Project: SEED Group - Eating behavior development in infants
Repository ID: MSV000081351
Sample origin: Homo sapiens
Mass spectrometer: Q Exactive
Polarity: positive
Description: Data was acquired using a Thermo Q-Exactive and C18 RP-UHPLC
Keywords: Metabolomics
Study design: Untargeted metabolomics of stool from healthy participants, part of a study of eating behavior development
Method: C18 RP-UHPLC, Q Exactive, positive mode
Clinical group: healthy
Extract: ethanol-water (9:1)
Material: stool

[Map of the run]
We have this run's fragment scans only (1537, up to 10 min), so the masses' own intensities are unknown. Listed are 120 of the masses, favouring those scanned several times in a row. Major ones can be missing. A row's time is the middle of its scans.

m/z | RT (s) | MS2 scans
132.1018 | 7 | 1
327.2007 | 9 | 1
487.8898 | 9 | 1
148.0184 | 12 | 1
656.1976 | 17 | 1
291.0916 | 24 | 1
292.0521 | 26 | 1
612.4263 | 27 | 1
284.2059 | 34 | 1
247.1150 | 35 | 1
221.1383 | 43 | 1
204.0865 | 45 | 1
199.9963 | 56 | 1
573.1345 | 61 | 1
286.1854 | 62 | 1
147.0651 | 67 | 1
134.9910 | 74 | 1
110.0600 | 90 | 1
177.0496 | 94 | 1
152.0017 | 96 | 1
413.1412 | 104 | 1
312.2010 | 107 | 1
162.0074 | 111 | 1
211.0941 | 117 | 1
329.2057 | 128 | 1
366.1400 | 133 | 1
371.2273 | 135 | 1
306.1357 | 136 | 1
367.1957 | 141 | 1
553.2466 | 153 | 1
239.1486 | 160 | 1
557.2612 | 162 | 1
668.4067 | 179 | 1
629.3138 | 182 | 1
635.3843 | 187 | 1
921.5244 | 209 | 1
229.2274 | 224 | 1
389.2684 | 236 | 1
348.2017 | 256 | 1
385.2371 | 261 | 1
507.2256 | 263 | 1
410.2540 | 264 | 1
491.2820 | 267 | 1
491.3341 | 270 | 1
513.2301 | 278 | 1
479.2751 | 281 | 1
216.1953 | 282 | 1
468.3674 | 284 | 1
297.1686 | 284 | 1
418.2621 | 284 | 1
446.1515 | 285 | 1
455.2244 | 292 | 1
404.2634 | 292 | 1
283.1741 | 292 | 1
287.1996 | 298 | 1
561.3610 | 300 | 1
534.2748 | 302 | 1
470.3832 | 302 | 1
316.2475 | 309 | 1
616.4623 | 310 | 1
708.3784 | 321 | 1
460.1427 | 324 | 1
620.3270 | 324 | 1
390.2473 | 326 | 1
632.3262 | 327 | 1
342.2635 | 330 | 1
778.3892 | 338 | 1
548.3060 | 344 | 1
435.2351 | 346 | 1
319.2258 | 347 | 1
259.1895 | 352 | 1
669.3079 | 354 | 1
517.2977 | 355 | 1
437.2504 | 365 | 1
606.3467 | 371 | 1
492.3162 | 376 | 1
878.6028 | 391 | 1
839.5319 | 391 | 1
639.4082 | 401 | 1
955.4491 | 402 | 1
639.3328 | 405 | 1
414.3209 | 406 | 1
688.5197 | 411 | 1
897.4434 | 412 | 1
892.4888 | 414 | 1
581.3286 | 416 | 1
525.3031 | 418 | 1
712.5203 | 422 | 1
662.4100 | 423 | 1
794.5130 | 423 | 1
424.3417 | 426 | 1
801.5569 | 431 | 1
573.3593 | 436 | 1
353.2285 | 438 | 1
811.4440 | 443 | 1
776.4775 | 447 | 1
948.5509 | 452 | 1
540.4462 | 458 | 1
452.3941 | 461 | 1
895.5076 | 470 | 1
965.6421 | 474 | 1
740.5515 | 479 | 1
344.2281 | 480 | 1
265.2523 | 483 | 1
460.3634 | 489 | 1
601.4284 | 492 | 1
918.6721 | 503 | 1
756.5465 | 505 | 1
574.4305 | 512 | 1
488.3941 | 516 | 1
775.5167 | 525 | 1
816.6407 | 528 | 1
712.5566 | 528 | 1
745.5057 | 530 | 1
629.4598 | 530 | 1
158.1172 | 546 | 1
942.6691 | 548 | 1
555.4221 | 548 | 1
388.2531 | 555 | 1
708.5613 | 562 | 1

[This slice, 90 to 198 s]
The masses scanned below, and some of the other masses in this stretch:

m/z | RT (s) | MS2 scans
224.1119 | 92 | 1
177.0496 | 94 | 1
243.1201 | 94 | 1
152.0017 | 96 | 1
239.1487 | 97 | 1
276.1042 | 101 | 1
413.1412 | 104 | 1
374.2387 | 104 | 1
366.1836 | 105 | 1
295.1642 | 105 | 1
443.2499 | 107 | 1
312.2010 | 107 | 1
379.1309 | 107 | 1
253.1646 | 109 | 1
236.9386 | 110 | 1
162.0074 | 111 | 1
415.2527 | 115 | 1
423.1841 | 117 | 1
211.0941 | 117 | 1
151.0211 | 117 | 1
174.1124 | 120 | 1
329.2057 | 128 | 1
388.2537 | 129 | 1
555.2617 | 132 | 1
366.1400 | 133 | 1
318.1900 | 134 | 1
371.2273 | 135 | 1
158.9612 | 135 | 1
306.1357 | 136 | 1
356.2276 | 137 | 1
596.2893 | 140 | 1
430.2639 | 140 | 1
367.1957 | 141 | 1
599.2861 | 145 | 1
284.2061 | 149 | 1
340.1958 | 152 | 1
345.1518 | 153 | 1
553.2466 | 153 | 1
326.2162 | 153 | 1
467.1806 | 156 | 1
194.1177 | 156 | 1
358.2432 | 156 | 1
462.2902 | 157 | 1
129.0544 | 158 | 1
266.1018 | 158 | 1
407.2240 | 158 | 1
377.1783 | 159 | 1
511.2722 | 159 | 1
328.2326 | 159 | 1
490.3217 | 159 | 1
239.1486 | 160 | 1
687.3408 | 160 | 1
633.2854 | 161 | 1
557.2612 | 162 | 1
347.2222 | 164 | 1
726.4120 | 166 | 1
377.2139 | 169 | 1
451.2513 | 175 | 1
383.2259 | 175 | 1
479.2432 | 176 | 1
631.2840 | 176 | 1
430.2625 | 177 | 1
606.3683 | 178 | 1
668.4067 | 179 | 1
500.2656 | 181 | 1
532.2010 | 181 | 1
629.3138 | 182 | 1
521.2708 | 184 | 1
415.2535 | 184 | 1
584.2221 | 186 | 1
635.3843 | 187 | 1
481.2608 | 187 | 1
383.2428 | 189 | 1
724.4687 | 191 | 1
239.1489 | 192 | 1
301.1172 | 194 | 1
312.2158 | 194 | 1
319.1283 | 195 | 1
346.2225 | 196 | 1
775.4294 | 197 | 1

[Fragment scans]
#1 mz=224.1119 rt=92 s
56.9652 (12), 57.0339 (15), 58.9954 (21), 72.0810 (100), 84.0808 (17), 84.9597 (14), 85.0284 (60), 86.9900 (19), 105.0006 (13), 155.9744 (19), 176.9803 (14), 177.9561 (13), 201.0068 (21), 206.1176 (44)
The ion is C8H18NO6+. Estimated probability 0.94. Class: Carboxylic acids and derivatives. A better scan would help confirm this.
Peak assignments:
  57.0339: C3H5O+
  85.0284: C4H5O2+

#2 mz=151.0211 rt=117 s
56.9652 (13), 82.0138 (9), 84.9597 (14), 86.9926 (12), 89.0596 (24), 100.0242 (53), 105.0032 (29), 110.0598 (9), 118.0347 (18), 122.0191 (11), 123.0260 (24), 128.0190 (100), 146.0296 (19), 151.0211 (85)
Reads as magnesium adduct ion (MgC4H8O3Na+). Estimated probability 0.55.

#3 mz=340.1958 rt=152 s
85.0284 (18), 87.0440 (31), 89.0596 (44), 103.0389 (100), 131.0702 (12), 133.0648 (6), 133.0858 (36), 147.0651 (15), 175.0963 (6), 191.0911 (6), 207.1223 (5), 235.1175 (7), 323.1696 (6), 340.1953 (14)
Tentatively 1,4,7,10,13,16,19-heptaoxacyclohenicosan-2-one, O=C1COCCOCCOCCOCCOCCOCCO1 (C14H26O8, [M+NH4]+). Estimated probability 0.64.
Ranked candidates for C14H26O8 [M+NH4]+:
  1,4,7,10,13,16,19-heptaoxacyclohenicosan-2-one, O=C1COCCOCCOCCOCCOCCOCCO1 (0.64)
  none of these (0.36)
Peak assignments:
  85.0284: C4H5O2+
  87.0440: C4H7O2+
  89.0596: C4H9O2+
  103.0389: C4H7O3+
  131.0702: C6H11O3+
  133.0648: C9H9O+
  147.0651: C6H11O4+
  175.0963: C8H15O4+
  191.0911: C8H15O5+
  207.1223: C9H19O5+
  235.1175: C10H19O6+
  323.1696: C14H27O8+ loss of NH3
  340.1953: precursor

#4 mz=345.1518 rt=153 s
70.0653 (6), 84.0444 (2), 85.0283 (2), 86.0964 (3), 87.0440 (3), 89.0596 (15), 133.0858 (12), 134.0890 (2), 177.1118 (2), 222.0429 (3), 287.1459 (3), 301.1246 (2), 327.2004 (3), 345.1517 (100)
Appears at about the same time as scan 3, and together they fit one molecule, C14H26O8, as [M+NH4]+ there and [M+Na]+ here. Without that clue: Small ions: 89.0596 C4H9O2+, 87.0440 C4H7O2+, 86.0964 C5H12N+, 85.0283 C4H5O2+, 84.0444 C4H6NO+, 70.0653 C4H8N+. Often a marker: 89.0596 (polyethylene glycol unit), 86.0964 (leucine or isoleucine immonium), 70.0653 (proline immonium); isomers are possible.

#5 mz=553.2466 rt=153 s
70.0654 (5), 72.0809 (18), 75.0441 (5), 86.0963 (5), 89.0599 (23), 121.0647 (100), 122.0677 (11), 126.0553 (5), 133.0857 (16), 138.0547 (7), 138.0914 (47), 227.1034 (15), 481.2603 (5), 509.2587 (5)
Ion C25H37N4O10+, likely [M+H]+ of C25H36N4O10; structure open. A better scan would help confirm this. Estimated probability 0.71.
Ranked candidates for C25H36N4O10 [M+H]+:
  CCC(C)C(NC(=O)C(CCC(=O)O)NC(=O)C(CCC(=O)O)NC(=O)C(N)Cc1ccc(O)cc1)C(=O)O (0.11)
  CC(C)CC(NC(=O)C(CCC(=O)O)NC(=O)C(CCC(=O)O)NC(=O)C(N)Cc1ccc(O)cc1)C(=O)O (in silico) (0.03)
  none of these (0.86)
Peak assignments:
  70.0654: C4H8N+
  72.0809: C4H10N+
  75.0441: C3H7O2+
  86.0963: C5H12N+
  89.0599: C4H9O2+
  121.0647: C8H9O+
  126.0553: C6H8NO2+
  138.0547: C7H8NO2+
  138.0914: C8H12NO+
  227.1034: C10H15N2O4+
  509.2587: C24H37N4O8+ loss of CO2

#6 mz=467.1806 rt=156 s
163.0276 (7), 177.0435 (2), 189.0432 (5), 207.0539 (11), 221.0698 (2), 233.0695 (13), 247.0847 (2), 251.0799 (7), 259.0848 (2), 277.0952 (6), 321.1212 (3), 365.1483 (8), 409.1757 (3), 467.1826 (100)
Best ion formula, uncertain: C25H27N2O7+. Another ion of the same compound would help confirm this.

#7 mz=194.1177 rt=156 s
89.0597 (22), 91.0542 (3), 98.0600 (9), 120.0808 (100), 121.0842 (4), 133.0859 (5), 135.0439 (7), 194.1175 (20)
[M+H]+ of C11H15NO2, probably Ethyl L-phenylalanate, CCOC(=O)C(N)Cc1ccccc1. Estimated probability 0.77. Class: Carboxylic acids and derivatives.
Ranked candidates for C11H15NO2 [M+H]+:
  Ethyl L-phenylalanate, CCOC(=O)C(N)Cc1ccccc1 (0.77)
  none of these (0.23)
Peak assignments:
  98.0600: C5H8NO+ loss of C6H8O
  120.0808: C8H10N+ phenylalanine immonium
  135.0439: C8H7O2+ loss of C3H9N
  194.1175: precursor

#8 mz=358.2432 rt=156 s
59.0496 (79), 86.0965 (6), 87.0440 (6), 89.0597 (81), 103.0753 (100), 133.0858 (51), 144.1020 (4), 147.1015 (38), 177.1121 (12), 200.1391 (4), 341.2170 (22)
[M+NH4]+ of C15H32O8, probably COCCOCCOCCOCCOCCOCCOCCO. Estimated probability 0.74. Class: Organooxygen compounds.
Ranked candidates for C15H32O8 [M+NH4]+:
  COCCOCCOCCOCCOCCOCCOCCO (0.74)
  none of these (0.26)
Peak assignments:
  59.0496: C3H7O+
  87.0440: C4H7O2+
  89.0597: C4H9O2+
  103.0753: C5H11O2+ (piece *CCOCCOC)
  147.1015: C7H15O3+ (piece *CCOCCOCCOC)
  177.1121: C8H17O4+
  341.2170: C15H33O8+ loss of NH3

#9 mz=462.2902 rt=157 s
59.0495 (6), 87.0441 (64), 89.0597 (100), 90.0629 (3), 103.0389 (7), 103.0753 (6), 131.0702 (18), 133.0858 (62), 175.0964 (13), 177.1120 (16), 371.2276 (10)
Tentatively OCCOCCOCCOCCOCCOCCOCCOCCOCCOCO or a related isomer (C19H40O11, [M+NH4]+). Estimated probability 0.51.
Peak assignments:
  59.0495: C3H7O+
  87.0441: C4H7O2+
  89.0597: C4H9O2+
  103.0389: C4H7O3+
  103.0753: C5H11O2+
  131.0702: C6H11O3+
  175.0964: C8H15O4+
  177.1120: C8H17O4+
  371.2276: C16H35O9+ loss of C3H9NO2

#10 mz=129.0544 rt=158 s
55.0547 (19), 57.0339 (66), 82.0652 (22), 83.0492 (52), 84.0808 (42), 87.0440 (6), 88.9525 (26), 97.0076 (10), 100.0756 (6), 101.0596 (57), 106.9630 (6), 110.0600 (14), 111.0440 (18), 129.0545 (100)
Mass differences fit H2O to 111.0440, CO to 101.0596, CH2O2 to 83.0492, C2H2O3 to 55.0547. Small ions: 111.0440 C6H7O2+, 101.0596 C5H9O2+, 87.0440 C4H7O2+, 83.0492 C5H7O+, 57.0339 C3H5O+, 55.0547 C4H7+.

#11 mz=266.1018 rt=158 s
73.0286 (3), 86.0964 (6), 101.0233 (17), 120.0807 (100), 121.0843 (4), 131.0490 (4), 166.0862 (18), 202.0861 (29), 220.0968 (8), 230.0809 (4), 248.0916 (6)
[M+H]+ of C13H15NO5, probably N-succinyl-phenylalanine, O=C(O)CCC(=O)NC(Cc1ccccc1)C(=O)O. Estimated probability 0.74. Class: Carboxylic acids and derivatives.
Ranked candidates for C13H15NO5 [M+H]+:
  N-succinyl-phenylalanine, O=C(O)CCC(=O)NC(Cc1ccccc1)C(=O)O (0.74)
  none of these (0.26)
Peak assignments:
  86.0964: C5H12N+
  101.0233: C4H5O3+ (piece *C(=O)CCC(=O)O)
  120.0807: C8H10N+ phenylalanine immonium
  166.0862: C9H12NO2+ (piece *NC(Cc1ccccc1)C(=O)O)
  202.0861: C12H12NO2+ loss of CH2O2 + H2O
  220.0968: C12H14NO3+ loss of CH2O2
  230.0809: C13H12NO3+ loss of 2 H2O
  248.0916: C13H14NO4+ loss of H2O

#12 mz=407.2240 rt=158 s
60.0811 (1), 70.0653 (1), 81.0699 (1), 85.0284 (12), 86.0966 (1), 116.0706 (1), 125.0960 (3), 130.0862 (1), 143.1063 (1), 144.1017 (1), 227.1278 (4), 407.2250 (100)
Small ions: 130.0862 C6H12NO2+, 125.0960 C8H13O+, 116.0706 C5H10NO2+, 86.0966 C5H12N+, 85.0284 C4H5O2+, 70.0653 C4H8N+, 60.0811 C3H10N+. Often a marker: 85.0284 (the acylcarnitine marker); isomers are possible.

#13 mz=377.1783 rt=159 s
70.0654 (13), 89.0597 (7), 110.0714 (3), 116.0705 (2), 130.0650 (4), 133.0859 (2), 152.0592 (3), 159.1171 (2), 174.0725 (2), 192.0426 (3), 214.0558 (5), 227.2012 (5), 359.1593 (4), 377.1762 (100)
Small ions: 159.1171 C12H15+, 130.0650 C9H8N+, 116.0705 C5H10NO2+, 89.0597 C4H9O2+, 70.0654 C4H8N+. Often a marker: 130.0650 (indole methylene), 89.0597 (polyethylene glycol unit), 70.0654 (proline immonium); isomers are possible.

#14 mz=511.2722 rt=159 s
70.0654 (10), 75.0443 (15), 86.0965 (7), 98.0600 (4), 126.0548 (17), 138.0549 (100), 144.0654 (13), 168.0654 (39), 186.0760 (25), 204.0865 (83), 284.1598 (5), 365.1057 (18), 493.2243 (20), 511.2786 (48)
The ion is C21H44NaO12+. Another ion of the same compound would help confirm this. Much of the strong signal is not assigned to this ion.

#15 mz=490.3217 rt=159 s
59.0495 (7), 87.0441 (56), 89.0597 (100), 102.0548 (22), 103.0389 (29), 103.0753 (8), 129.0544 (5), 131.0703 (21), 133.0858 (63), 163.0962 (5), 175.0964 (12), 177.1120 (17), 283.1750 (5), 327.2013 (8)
Best ion formula, uncertain: C21H48NO11+. Estimated probability 0.85.
Peak assignments:
  59.0495: C3H7O+
  87.0441: C4H7O2+
  89.0597: C4H9O2+
  103.0389: C4H7O3+
  103.0753: C5H11O2+
  129.0544: C6H9O3+
  131.0703: C6H11O3+
  163.0962: C7H15O4+
  175.0964: C8H15O4+
  177.1120: C8H17O4+
  283.1750: C12H27O7+
  327.2013: C14H31O8+

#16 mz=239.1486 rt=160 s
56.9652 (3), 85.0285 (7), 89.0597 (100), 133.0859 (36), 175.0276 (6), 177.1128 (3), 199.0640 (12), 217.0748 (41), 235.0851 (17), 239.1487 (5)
Tentatively pentaethylene glycol, OCCOCCOCCOCCOCCO (C10H22O6, [M+H]+). Estimated probability 0.65. Class: Organooxygen compounds.
Ranked candidates for C10H22O6 [M+H]+:
  pentaethylene glycol, OCCOCCOCCOCCOCCO (0.65)
  none of these (0.35)
Peak assignments:
  85.0285: C4H5O2+
  89.0597: C4H9O2+
  239.1487: precursor

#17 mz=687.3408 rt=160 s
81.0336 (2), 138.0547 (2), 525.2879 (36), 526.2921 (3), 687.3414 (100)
Ion C28H56NaO17+, likely [M+Na]+ of C28H56O17; structure open. Estimated probability 0.77.
Ranked candidates for C28H56O17 [M+Na]+:
  OCCOCCOCCOCCOCCOCCOCCOCCOCCOCCOCCOC1OC(CO)C(O)C(O)C1O (in silico) (0.18)
  none of these (0.82)
Peak assignments:
  81.0336: C5H5O+
  525.2879: C22H46NaO12+
  687.3414: precursor

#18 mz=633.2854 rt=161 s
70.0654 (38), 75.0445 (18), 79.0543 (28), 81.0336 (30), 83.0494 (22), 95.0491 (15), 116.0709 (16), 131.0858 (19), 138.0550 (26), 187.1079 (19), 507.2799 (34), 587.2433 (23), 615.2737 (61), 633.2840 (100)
Mass differences fit H2O to 615.2737, C2H6O to 587.2433. Ranked ion formulas (unconfirmed): C28H45N2O14+, score 0.69. Under C28H45N2O14+: fragment formulas: 615.2737 C28H43N2O13+, 587.2433 C26H39N2O13+, 507.2799 C24H43O11+, 187.1079 C8H15N2O3+, 138.0550 C7H8NO2+, 131.0858 C10H11+, 116.0709 C5H10NO2+, 95.0491 C6H7O+, 83.0494 C5H7O+, 81.0336 C5H5O+, 79.0543 C6H7+, 75.0445 C3H7O2+, 70.0654 C4H8N+.

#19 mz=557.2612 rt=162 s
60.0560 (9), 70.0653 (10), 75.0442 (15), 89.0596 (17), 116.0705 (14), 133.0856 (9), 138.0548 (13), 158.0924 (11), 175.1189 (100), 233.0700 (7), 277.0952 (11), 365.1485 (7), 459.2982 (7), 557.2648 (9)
Small ions: 158.0924 C6H12N3O2+, 116.0705 C5H10NO2+, 89.0596 C4H9O2+, 75.0442 C3H7O2+, 70.0653 C4H8N+. Often a marker: 89.0596 (polyethylene glycol unit); isomers are possible.

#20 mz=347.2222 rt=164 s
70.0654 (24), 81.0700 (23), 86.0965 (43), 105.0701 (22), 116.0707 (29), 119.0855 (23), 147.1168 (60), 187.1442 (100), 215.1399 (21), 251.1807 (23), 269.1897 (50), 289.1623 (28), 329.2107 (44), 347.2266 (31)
Small ions: 147.1168 C11H15+, 119.0855 C9H11+, 116.0707 C5H10NO2+, 105.0701 C8H9+, 86.0965 C5H12N+, 81.0700 C6H9+, 70.0654 C4H8N+. Often a marker: 86.0965 (leucine or isoleucine immonium), 70.0654 (proline immonium); isomers are possible.

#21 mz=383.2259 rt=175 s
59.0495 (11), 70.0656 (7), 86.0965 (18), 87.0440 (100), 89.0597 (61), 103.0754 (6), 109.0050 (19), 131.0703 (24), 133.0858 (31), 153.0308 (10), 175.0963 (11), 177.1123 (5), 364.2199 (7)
Small ions: 131.0703 C6H11O3+, 103.0754 C5H11O2+, 89.0597 C4H9O2+, 87.0440 C4H7O2+, 86.0965 C5H12N+, 70.0656 C4H8N+, 59.0495 C3H7O+. Often a marker: 89.0597 (polyethylene glycol unit), 86.0965 (leucine or isoleucine immonium); isomers are possible.

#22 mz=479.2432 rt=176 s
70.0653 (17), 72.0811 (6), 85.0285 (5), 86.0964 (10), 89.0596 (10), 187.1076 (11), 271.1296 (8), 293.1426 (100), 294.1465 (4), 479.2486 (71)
Small ions: 89.0596 C4H9O2+, 86.0964 C5H12N+, 85.0285 C4H5O2+, 72.0811 C4H10N+, 70.0653 C4H8N+. Often a marker: 70.0653 (proline immonium); isomers are possible.

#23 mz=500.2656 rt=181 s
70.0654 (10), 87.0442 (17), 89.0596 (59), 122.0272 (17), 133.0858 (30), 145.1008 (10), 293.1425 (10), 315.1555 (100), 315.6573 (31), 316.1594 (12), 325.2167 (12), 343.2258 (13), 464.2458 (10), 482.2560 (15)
Mass differences fit H2O to 482.2560, 2 H2O to 464.2458. Small ions: 145.1008 C11H13+, 89.0596 C4H9O2+, 87.0442 C4H7O2+, 70.0654 C4H8N+. Often a marker: 89.0596 (polyethylene glycol unit); isomers are possible.

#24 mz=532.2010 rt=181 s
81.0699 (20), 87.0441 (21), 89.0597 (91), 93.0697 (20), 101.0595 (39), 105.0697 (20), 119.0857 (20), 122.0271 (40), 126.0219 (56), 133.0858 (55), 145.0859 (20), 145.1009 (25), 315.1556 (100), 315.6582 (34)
Small ions: 145.1009 C11H13+, 145.0859 C7H13O3+, 119.0857 C9H11+, 105.0697 C8H9+, 93.0697 C7H9+, 89.0597 C4H9O2+, 87.0441 C4H7O2+, 81.0699 C6H9+. Often a marker: 89.0597 (polyethylene glycol unit); isomers are possible.

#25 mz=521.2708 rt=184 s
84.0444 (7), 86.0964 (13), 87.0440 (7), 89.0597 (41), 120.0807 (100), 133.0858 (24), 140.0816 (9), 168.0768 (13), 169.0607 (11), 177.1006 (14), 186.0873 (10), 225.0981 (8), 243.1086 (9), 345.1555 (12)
Ion C24H37N6O7+, likely [M+H]+ of C24H36N6O7; structure open. Estimated probability 0.73.
Ranked candidates for C24H36N6O7 [M+H]+:
  CC(C)CC(NC(=O)C(Cc1ccccc1)NC(=O)CNC(=O)C(CCC(N)=O)NC(=O)CN)C(=O)O (0.11)
  none of these (0.89)
Peak assignments:
  84.0444: C4H6NO+
  86.0964: C5H12N+
  87.0440: C4H7O2+
  120.0807: C8H10N+
  140.0816: C6H10N3O+
  168.0768: C7H10N3O2+
  169.0607: C7H9N2O3+
  177.1006: C8H11N5+•
  186.0873: C7H12N3O3+
  225.0981: C9H13N4O3+
  243.1086: C9H15N4O4+
  345.1555: C17H21N4O4+

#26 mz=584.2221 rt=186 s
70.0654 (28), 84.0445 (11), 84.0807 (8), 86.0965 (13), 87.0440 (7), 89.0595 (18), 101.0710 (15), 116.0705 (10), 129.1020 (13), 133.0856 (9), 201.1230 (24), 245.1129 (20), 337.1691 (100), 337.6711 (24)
Small ions: 116.0705 C5H10NO2+, 101.0710 C4H9N2O+, 89.0595 C4H9O2+, 87.0440 C4H7O2+, 86.0965 C5H12N+, 84.0807 C5H10N+, 84.0445 C4H6NO+, 70.0654 C4H8N+. Often a marker: 89.0595 (polyethylene glycol unit), 70.0654 (proline immonium); isomers are possible.

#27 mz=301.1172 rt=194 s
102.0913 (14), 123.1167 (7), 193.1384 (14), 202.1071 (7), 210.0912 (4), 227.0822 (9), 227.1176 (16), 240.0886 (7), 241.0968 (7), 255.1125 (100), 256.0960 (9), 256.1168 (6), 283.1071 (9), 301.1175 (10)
The ion is C16H17N2O4+. Estimated probability 0.93.
Peak assignments:
  210.0912: C14H12NO+ loss of C2H5NO3
  227.0822: C13H11N2O2+ loss of C3H6O2
  227.1176: C14H15N2O+ loss of C2H2O3
  241.0968: C14H13N2O2+ loss of C2H4O2
  255.1125: C15H15N2O2+ loss of CH2O2
  256.0960: C15H14NO3+ loss of CH3NO
  283.1071: C16H15N2O3+ loss of H2O
  301.1175: precursor

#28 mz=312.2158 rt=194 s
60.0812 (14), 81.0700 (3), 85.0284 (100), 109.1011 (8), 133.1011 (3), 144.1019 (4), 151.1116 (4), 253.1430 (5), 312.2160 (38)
[M+H]+ of CAR 10:2, C17H29NO4 (rule-based lipid annotation).
Peak assignments:
  60.0812: C3H10N+
  85.0284: C4H5O2+
  109.1011: C8H13+
  253.1430: C14H21O4+ loss of C3H9N
  312.2160: precursor

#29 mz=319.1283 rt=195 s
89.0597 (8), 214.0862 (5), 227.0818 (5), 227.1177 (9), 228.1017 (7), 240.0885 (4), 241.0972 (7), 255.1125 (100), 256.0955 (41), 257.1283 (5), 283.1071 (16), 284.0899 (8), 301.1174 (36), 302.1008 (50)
Ion C16H19N2O5+, likely [M+H]+ of C16H18N2O5; structure open. Estimated probability 0.89.
Ranked candidates for C16H18N2O5 [M+H]+:
  C=CC1=C(C)C(=O)NC1=CC1(O)NC(=O)C(CCC(=O)O)=C1C (0.16)
  C=CC1=C(C)C(=O)NC1(O)C=C1NC(=O)C(CCC(=O)O)=C1C (0.15)
  C=CC1=C(C)C(O)(C=C2NC(=O)C(CCC(=O)O)=C2C)NC1=O (0.12)
  C=CC1=C(C)C(=CC2(O)NC(=O)C(CCC(=O)O)=C2C)NC1=O (0.12)
  none of these (0.45)
Peak assignments:
  89.0597: C4H9O2+
  214.0862: C13H12NO2+
  227.0818: C13H11N2O2+ loss of C3H8O3
  227.1177: C14H15N2O+ loss of C2H4O4
  228.1017: C14H14NO2+ loss of C2H5NO3
  241.0972: C14H13N2O2+ loss of C2H6O3
  255.1125: C15H15N2O2+ loss of CH2O2 + H2O
  256.0955: C15H14NO3+ loss of CH5NO2
  257.1283: C15H17N2O2+ loss of CH2O3
  283.1071: C16H15N2O3+ loss of 2 H2O
  301.1174: C16H17N2O4+ loss of H2O
  302.1008: C16H16NO5+ loss of NH3

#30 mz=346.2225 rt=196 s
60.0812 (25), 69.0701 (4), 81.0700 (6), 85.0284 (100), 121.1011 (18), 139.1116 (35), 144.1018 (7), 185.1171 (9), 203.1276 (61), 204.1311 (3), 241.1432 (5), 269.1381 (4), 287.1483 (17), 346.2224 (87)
acylcarnitine; CAR 10:1;O2; C17H31NO6; [M+H]+.
Peak assignments:
  60.0812: C3H10N+
  81.0700: C6H9+
  85.0284: C4H5O2+
  139.1116: C9H15O+
  144.1018: C7H14NO2+
  185.1171: C10H17O3+
  203.1276: C10H19O4+
  241.1432: C13H21O4+
  287.1483: C14H23O6+ loss of C3H9N
  346.2224: precursor

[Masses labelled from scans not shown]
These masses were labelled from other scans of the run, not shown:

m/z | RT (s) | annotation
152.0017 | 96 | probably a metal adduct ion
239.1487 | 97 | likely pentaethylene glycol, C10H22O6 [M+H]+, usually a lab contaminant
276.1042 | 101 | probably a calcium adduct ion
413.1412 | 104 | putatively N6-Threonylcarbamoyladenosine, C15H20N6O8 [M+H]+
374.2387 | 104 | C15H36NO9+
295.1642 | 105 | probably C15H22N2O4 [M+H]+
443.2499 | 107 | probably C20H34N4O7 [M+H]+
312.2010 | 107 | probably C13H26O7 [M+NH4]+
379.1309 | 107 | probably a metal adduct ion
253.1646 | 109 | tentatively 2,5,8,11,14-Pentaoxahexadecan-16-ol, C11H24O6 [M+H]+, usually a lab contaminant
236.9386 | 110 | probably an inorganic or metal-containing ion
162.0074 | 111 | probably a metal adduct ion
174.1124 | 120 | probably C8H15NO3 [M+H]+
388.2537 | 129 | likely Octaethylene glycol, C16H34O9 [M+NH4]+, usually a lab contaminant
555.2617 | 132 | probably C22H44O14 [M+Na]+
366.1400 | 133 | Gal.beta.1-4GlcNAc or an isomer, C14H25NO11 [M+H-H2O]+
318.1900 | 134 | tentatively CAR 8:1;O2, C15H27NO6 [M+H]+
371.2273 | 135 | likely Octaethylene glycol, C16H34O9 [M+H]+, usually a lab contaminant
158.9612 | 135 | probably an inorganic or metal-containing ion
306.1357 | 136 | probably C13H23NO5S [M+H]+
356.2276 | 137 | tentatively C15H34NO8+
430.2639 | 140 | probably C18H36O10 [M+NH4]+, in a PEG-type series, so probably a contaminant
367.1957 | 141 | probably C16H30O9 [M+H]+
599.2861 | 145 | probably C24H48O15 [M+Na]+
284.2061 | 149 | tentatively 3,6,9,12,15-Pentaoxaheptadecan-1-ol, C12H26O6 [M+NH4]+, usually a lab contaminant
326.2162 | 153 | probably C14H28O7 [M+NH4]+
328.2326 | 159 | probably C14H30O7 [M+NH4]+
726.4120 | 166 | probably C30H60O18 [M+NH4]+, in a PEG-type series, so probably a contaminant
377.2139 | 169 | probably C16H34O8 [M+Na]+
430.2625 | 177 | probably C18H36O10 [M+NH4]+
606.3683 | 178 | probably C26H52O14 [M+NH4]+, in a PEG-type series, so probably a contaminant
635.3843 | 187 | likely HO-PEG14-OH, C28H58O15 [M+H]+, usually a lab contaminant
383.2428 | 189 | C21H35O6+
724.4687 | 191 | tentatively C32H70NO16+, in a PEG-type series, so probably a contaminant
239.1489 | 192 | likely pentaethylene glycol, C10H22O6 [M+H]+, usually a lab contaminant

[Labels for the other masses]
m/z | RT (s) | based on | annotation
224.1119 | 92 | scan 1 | probably C8H18NO6+
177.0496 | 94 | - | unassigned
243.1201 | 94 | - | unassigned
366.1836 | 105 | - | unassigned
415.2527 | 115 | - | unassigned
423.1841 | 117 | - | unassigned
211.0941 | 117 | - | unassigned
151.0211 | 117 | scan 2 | probably a magnesium adduct ion
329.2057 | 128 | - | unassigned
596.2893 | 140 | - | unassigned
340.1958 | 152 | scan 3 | tentatively 1,4,7,10,13,16,19-heptaoxacyclohenicosan-2-one, C14H26O8 [M+NH4]+, usually a lab contaminant
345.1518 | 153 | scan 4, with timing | probably [M+Na]+ of the molecule that gives 340.1958 (C14H26O8), usually a lab contaminant
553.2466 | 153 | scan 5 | probably C25H36N4O10 [M+H]+
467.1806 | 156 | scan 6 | tentatively C25H27N2O7+
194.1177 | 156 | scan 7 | likely Ethyl L-phenylalanate, C11H15NO2 [M+H]+
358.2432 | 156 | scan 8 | likely COCCOCCOCCOCCOCCOCCOCCO, C15H32O8 [M+NH4]+, usually a lab contaminant
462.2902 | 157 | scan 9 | tentatively OCCOCCOCCOCCOCCOCCOCCOCCOCCOCO or an isomer, C19H40O11 [M+NH4]+, usually a lab contaminant
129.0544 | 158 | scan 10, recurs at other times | unassigned (perhaps background, or a peak's tail)
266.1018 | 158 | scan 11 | likely N-succinyl-phenylalanine, C13H15NO5 [M+H]+
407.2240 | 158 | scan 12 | unassigned
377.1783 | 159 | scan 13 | unassigned
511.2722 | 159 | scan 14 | probably C21H44NaO12+ (the spectrum may be mixed)
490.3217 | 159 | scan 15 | tentatively C21H48NO11+, in a PEG-type series, so probably a contaminant
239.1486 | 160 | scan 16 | tentatively pentaethylene glycol, C10H22O6 [M+H]+, usually a lab contaminant
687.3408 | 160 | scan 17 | probably C28H56O17 [M+Na]+
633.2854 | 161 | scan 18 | unassigned
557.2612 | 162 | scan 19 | unassigned
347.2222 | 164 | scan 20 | unassigned
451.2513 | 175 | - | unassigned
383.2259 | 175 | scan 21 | unassigned
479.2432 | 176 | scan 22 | unassigned
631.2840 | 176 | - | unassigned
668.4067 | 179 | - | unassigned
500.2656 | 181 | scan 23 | unassigned
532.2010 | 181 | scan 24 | unassigned
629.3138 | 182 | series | probably a PEG-type polymer or detergent, in a series with steps of C2H4O
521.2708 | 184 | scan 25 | probably C24H36N6O7 [M+H]+
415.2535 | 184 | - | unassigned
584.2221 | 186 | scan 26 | unassigned
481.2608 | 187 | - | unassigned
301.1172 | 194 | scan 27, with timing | probably [M+H-H2O]+ of the molecule that gives 319.1283 (C16H18N2O5)
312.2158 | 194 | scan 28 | CAR 10:2, C17H29NO4 [M+H]+
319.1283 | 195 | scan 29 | probably C16H18N2O5 [M+H]+
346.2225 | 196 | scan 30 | CAR 10:1;O2, C17H31NO6 [M+H]+
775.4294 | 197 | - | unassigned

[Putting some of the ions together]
- At 152 s, 2 masses probably come from one molecule, tentatively 1,4,7,10,13,16,19-heptaoxacyclohenicosan-2-one (C14H26O8), usually a lab contaminant: 340.1958 [M+NH4]+ and 345.1518 [M+Na]+.
- At 195 s, 2 masses probably come from one molecule, C16H18N2O5: 319.1283 [M+H]+ and 301.1172 [M+H-H2O]+.